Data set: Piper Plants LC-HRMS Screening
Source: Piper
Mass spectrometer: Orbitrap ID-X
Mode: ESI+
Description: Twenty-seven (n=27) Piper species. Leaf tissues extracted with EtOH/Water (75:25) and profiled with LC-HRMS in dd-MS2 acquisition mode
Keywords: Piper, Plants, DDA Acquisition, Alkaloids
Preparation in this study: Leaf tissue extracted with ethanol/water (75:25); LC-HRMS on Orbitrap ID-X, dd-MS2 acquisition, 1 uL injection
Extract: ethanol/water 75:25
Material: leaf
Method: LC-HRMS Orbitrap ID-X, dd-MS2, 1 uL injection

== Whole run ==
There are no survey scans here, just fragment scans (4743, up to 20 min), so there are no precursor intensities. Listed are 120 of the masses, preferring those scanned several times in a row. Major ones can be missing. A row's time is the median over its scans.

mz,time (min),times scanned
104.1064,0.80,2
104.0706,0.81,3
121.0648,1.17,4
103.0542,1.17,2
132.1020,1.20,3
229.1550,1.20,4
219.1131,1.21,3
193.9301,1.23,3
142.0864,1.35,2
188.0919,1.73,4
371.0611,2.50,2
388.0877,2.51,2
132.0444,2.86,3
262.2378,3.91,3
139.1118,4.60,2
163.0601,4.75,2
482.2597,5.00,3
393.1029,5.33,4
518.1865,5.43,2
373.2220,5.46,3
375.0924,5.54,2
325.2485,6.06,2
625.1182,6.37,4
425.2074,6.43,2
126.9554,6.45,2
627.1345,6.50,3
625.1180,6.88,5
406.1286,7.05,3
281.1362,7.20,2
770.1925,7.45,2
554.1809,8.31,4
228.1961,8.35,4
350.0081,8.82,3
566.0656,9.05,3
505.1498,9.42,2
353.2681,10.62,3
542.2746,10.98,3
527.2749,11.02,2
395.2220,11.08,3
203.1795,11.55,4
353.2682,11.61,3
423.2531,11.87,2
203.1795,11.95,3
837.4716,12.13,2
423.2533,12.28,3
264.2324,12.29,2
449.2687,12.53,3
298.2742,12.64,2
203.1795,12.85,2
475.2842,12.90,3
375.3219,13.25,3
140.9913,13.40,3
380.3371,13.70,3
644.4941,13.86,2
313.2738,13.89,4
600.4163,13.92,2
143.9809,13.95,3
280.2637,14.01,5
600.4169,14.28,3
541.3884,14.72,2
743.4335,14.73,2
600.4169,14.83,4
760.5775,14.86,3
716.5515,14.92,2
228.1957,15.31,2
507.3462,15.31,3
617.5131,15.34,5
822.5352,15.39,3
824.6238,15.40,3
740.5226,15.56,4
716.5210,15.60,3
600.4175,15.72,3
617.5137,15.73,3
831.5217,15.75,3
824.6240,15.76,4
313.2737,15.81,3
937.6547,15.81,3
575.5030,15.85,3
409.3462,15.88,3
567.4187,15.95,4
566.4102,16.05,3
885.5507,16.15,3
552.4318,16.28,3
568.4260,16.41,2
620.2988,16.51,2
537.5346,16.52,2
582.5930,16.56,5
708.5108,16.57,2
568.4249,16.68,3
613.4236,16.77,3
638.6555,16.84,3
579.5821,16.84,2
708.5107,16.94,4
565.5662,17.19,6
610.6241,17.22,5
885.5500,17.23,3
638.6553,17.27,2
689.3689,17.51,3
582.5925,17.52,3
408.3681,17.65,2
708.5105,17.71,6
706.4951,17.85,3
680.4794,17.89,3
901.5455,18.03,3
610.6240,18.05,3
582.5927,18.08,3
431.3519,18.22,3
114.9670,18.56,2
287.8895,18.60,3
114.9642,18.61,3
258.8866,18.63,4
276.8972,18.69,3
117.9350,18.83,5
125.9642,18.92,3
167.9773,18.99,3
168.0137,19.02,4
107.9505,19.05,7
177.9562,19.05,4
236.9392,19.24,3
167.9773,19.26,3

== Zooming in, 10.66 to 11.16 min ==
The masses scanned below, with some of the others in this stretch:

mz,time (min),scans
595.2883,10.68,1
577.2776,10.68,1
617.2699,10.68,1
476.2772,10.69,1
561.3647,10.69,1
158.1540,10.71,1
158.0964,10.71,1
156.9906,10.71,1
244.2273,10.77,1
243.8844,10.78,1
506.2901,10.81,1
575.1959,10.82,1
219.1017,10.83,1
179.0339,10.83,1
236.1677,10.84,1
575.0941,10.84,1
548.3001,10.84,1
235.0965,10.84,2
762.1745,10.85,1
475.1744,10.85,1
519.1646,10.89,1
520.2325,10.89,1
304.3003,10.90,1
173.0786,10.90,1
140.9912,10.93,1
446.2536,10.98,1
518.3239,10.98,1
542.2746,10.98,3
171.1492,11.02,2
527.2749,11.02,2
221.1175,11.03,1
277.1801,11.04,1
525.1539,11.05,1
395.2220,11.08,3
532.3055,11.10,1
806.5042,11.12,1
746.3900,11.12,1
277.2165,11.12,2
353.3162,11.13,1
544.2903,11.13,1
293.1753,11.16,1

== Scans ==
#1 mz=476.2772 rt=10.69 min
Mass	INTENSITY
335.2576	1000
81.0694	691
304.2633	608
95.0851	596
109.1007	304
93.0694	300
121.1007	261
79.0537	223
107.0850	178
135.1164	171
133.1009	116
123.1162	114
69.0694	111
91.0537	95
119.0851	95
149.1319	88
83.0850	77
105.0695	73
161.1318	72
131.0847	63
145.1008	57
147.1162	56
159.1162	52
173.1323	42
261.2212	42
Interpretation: LPE 18:3, C23H42NO7P, [M+H]+; lysophosphatidylethanolamine by its class-specific fragments.
Assigned peaks: 69.0694: C5H9+; 79.0537: C6H7+; 81.0694: C6H9+; 83.0850: C6H11+; 91.0537: C7H7+; 93.0694: C7H9+; 95.0851: C7H11+; 105.0695: C8H9+; 107.0850: C8H11+; 109.1007: C8H13+; 119.0851: C9H11+; 121.1007: C9H13+; 123.1162: C9H15+; 131.0847: C10H11+; 133.1009: C10H13+; 135.1164: C10H15+; 145.1008: C11H13+; 147.1162: C11H15+; 149.1319: C11H17+; 159.1162: C12H15+; 161.1318: C12H17+; 173.1323: C13H17+; 261.2212: C18H29O+; 304.2633: C20H34NO+; 335.2576: C21H35O3+

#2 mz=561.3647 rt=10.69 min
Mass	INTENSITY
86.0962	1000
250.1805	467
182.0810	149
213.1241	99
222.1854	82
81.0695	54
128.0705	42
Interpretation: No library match. Formula candidates: C28H54N2O7P+, score 0.12. Low-mass fragments fit 86.0962 C5H12N+, 81.0695 C6H9+. Often a marker: 86.0962 (leucine or isoleucine immonium); isomers are possible.

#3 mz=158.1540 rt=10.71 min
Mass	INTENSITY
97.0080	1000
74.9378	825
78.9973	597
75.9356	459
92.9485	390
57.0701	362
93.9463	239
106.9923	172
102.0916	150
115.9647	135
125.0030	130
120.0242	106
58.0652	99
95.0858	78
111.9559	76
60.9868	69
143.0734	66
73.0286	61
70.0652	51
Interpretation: Tentative composition C9H20NO+. Much of the strong signal is not assigned to this ion.

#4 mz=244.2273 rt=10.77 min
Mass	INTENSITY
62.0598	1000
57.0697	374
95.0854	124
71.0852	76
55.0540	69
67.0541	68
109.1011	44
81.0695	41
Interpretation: Neutral formula C14H29NO2 ([M+H]+); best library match N-lauroylethanolamine, SMILES C(CCCCCCCCC)CC(=O)NCCO. Lipid shorthand: NAE 12:0. Chain, branch and double-bond positions are not determined. Belongs to Organic nitrogen compounds / Organonitrogen compounds.
Assigned peaks: 55.0540: C4H7+; 57.0697: C4H9+; 62.0598: C2H8NO+; 67.0541: C5H7+; 71.0852: C5H11+; 81.0695: C6H9+; 95.0854: C7H11+; 109.1011: C8H13+

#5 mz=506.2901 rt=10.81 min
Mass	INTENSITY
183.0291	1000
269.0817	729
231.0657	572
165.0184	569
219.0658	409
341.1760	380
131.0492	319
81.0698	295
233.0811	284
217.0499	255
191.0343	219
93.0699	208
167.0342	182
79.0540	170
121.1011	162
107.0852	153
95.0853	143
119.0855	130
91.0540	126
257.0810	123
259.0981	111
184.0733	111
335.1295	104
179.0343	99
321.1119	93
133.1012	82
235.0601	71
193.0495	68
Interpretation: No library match. Formula: undetermined. Low-mass fragments fit 133.1012 C10H13+, 121.1011 C9H13+, 119.0855 C9H11+, 107.0852 C8H11+, 95.0853 C7H11+, 93.0699 C7H9+, 91.0540 C7H7+, 81.0698 C6H9+, 79.0540 C6H7+.

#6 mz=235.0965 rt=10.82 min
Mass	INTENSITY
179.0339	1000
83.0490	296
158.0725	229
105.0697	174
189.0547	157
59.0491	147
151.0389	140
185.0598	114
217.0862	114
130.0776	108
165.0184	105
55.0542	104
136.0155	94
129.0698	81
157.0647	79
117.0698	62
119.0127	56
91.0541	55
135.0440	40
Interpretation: The ion is C13H15O4+. (p = 1.00).
Assigned peaks: 55.0542: C4H7+; 59.0491: C3H7O+; 83.0490: C5H7O+; 91.0541: C7H7+; 105.0697: C8H9+; 117.0698: C9H9+; 129.0698: C10H9+; 130.0776: C10H10+•; 135.0440: C8H7O2+; 151.0389: C8H7O3+; 157.0647: C11H9O+; 158.0725: C11H10O+•; 165.0184: C8H5O4+; 179.0339: C9H7O4+; 185.0598: C12H9O2+; 189.0547: C11H9O3+; 217.0862: C13H13O3+

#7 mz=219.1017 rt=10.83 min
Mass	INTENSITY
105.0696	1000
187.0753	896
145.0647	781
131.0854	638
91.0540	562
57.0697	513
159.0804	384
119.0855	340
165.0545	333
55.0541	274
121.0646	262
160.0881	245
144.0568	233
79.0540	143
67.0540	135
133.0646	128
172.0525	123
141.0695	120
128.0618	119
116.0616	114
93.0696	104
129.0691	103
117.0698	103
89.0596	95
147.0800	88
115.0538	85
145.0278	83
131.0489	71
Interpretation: The ion is C13H15O3+. (p = 1.00).
Assigned peaks: 55.0541: C4H7+; 57.0697: C4H9+; 67.0540: C5H7+; 79.0540: C6H7+; 91.0540: C7H7+; 93.0696: C7H9+; 105.0696: C8H9+; 115.0538: C9H7+; 116.0616: C9H8+•; 117.0698: C9H9+; 119.0855: C9H11+; 121.0646: C8H9O+; 128.0618: C10H8+•; 129.0691: C10H9+; 131.0489: C9H7O+; 131.0854: C10H11+; 133.0646: C9H9O+; 141.0695: C11H9+; 144.0568: C10H8O+•; 145.0278: C9H5O2+; 145.0647: C10H9O+; 147.0800: C10H11O+; 159.0804: C11H11O+; 160.0881: C11H12O+•; 165.0545: C9H9O3+; 172.0525: C11H8O2+•; 187.0753: C12H11O2+

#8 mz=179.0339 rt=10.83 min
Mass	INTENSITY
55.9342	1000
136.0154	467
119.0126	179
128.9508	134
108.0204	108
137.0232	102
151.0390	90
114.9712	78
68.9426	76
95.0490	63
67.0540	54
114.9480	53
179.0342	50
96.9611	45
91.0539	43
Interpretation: Ion C9H7O4+, likely [M+H]+ of C9H6O4; structure open. Much of the strong signal is not assigned to this ion.

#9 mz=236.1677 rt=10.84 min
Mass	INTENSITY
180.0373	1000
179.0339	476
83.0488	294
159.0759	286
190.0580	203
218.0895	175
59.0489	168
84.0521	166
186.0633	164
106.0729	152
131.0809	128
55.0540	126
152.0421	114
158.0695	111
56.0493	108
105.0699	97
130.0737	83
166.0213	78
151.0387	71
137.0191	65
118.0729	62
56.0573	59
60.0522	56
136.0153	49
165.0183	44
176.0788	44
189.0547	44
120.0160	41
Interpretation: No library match. Formula: undetermined. Low-mass fragments fit 59.0489 C3H7O+.

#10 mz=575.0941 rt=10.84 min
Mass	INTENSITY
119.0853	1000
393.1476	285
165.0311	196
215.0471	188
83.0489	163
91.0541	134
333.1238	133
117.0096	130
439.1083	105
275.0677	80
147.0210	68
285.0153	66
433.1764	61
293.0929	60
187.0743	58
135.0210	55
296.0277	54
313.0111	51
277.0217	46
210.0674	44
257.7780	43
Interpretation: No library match. Formula: undetermined. Low-mass fragments fit 119.0853 C9H11+, 91.0541 C7H7+, 83.0489 C5H7O+.

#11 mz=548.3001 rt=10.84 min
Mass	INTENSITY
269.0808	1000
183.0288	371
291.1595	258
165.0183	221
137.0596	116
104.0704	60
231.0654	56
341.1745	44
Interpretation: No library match. Formula candidates: C33H42NO6+, score 0.56; C25H46N3O8S+, score 0.12. If C33H42NO6+: assigned ions: 341.1745 C21H25O4+, 291.1595 C17H23O4+, 269.0808 C16H13O4+, 231.0654 C13H11O4+, 183.0288 C8H7O5+, 165.0183 C8H5O4+, 137.0596 C8H9O2+, 104.0704 C4H10NO2+.

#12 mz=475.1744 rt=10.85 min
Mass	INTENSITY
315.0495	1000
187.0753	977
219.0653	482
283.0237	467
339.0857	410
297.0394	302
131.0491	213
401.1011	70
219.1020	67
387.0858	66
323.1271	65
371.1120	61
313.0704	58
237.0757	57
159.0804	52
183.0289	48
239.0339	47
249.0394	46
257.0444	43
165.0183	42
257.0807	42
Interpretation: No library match. Formula candidates: C28H27O7+, score 0.69. If C28H27O7+: fragment formulas: 401.1011 C24H17O6+, 387.0858 C23H15O6+, 371.1120 C20H19O7+, 339.0857 C19H15O6+, 323.1271 C20H19O4+, 315.0495 C16H11O7+, 313.0704 C17H13O6+, 297.0394 C16H9O6+, 257.0807 C15H13O4+, 257.0444 C14H9O5+, 249.0394 C12H9O6+, 237.0757 C12H13O5+, 219.1020 C13H15O3+, 219.0653 C12H11O4+, 187.0753 C12H11O2+, 183.0289 C8H7O5+, 165.0183 C8H5O4+, 159.0804 C11H11O+, 131.0491 C9H7O+.

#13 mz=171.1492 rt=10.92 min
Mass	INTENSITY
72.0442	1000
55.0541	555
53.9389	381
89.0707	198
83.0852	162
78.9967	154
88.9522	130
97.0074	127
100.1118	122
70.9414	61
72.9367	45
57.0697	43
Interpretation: Ion C9H19N2O+, likely [M+H]+ of C9H18N2O; structure open. This scan alone may not settle the call. (p = 0.89).
Assigned peaks: 55.0541: C4H7+; 57.0697: C4H9+; 72.0442: C3H6NO+; 83.0852: C6H11+; 89.0707: C3H9N2O+; 100.1118: C6H14N+
Structure candidates for C9H18N2O [M+H]+, most likely first: 0.09 3-Cyclohexyl-1,1-dimethylurea, CN(C)C(=O)NC1CCCCC1; 0.08 N,N,4,4,6-pentamethyl-5,6-dihydro-1,3-oxazin-2-amine, CC1CC(C)(C)N=C(N(C)C)O1; 0.83 none of these

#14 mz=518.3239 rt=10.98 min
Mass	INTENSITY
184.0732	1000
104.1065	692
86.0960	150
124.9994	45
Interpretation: Lipid: LPC 18:3 (C26H48NO7P, [M+H]+).
Assigned peaks: 86.0960: C5H12N+; 104.1065: C5H14NO+; 124.9994: C2H6O4P+; 184.0732: C5H15NO4P+

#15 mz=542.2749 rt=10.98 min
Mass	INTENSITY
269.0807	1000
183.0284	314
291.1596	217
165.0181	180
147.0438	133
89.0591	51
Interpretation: Tentative composition C30H40NO8+. (p = 0.58).
Assigned peaks: 147.0438: C9H7O2+; 165.0181: C8H5O4+; 183.0284: C8H7O5+; 269.0807: C16H13O4+; 291.1596: C17H23O4+

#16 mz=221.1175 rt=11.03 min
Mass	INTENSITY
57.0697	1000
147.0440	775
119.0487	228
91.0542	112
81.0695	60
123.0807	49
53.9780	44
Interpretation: The ion is C13H17O3+. (p = 1.00).
Assigned peaks: 57.0697: C4H9+; 81.0695: C6H9+; 91.0542: C7H7+; 119.0487: C8H7O+; 123.0807: C8H11O+; 147.0440: C9H7O2+

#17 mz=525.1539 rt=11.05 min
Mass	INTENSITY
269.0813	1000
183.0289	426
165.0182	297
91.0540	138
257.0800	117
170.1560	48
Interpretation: Tentative composition C31H25O8+. (p = 0.87).
Assigned peaks: 91.0540: C7H7+; 165.0182: C8H5O4+; 183.0289: C8H7O5+; 257.0800: C15H13O4+; 269.0813: C16H13O4+

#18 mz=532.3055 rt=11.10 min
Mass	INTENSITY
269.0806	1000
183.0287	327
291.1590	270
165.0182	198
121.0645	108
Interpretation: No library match. Formula candidates: C33H42NO5+, score 0.83. If C33H42NO5+: assigned product ions: 291.1590 C17H23O4+, 269.0806 C16H13O4+, 183.0287 C8H7O5+, 165.0182 C8H5O4+, 121.0645 C8H9O+.

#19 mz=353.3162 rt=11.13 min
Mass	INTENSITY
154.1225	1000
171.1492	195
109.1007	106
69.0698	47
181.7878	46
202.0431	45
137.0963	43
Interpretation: Ion C21H41N2O2+, likely [M+H]+ of C21H40N2O2; structure open. (p = 0.89).
Assigned peaks: 69.0698: C5H9+; 109.1007: C8H13+; 137.0963: C9H13O+; 154.1225: C9H16NO+; 171.1492: C9H19N2O+

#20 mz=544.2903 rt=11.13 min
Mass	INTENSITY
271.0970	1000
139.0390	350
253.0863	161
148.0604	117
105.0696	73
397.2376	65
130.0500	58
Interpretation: Tentative composition C30H42NO8+. (p = 0.69).
Assigned peaks: 105.0696: C8H9+; 130.0500: C5H8NO3+; 139.0390: C7H7O3+; 148.0604: C5H10NO4+; 253.0863: C16H13O3+; 271.0970: C16H15O4+; 397.2376: C25H33O4+
Structure candidates for C30H41NO8 [M+H]+, most likely first: 0.13 CCOC1OC(C(=O)N(C)C2CCCCC2)=CC(c2coc3ccccc3c2=O)C1CCOCCOCCO; 0.87 none of these

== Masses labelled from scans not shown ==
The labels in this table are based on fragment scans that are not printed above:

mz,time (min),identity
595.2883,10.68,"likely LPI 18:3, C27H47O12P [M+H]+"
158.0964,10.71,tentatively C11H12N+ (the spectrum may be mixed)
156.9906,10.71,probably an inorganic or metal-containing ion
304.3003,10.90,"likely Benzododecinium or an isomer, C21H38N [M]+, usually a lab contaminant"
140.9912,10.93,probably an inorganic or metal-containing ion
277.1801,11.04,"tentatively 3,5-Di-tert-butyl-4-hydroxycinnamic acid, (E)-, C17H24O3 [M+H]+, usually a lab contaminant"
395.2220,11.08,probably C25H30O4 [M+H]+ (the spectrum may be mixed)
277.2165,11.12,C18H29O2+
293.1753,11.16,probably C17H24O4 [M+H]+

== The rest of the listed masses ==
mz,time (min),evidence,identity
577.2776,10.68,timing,probably [M+H-H2O]+ of the molecule that gives 595.2883 (likely LPI 18:3)
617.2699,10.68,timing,probably [M+Na]+ of the molecule that gives 595.2883 (likely LPI 18:3)
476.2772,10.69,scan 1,"LPE 18:3, C23H42NO7P [M+H]+"
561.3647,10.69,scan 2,unknown
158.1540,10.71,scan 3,tentatively C9H20NO+ (the spectrum may be mixed)
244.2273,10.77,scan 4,"putatively N-lauroylethanolamine or an isomer, C14H29NO2 [M+H]+"
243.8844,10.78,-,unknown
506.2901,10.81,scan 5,unknown
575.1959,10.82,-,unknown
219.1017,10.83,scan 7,C13H15O3+
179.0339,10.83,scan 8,probably C9H6O4 [M+H]+ (the spectrum may be mixed)
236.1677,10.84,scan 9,unknown
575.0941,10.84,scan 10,unknown
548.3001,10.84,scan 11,unknown
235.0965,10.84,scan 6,C13H15O4+
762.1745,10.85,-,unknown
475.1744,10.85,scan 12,unknown
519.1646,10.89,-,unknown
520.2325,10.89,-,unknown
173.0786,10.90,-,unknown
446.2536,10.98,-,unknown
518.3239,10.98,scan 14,"LPC 18:3, C26H48NO7P [M+H]+"
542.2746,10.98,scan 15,tentatively C30H40NO8+
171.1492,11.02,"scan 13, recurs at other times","probably C9H18N2O [M+H]+ (perhaps background, or a peak's tail)"
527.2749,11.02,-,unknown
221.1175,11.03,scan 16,C13H17O3+
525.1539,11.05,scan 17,tentatively C31H25O8+
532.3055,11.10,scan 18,unknown
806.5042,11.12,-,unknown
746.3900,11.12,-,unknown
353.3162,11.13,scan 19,probably C21H40N2O2 [M+H]+
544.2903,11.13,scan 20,tentatively C30H42NO8+

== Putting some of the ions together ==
- At 10.68 min, 3 masses probably come from one molecule, likely LPI 18:3 (C27H47O12P): 595.2883 [M+H]+, 617.2699 [M+Na]+ and 577.2776 [M+H-H2O]+.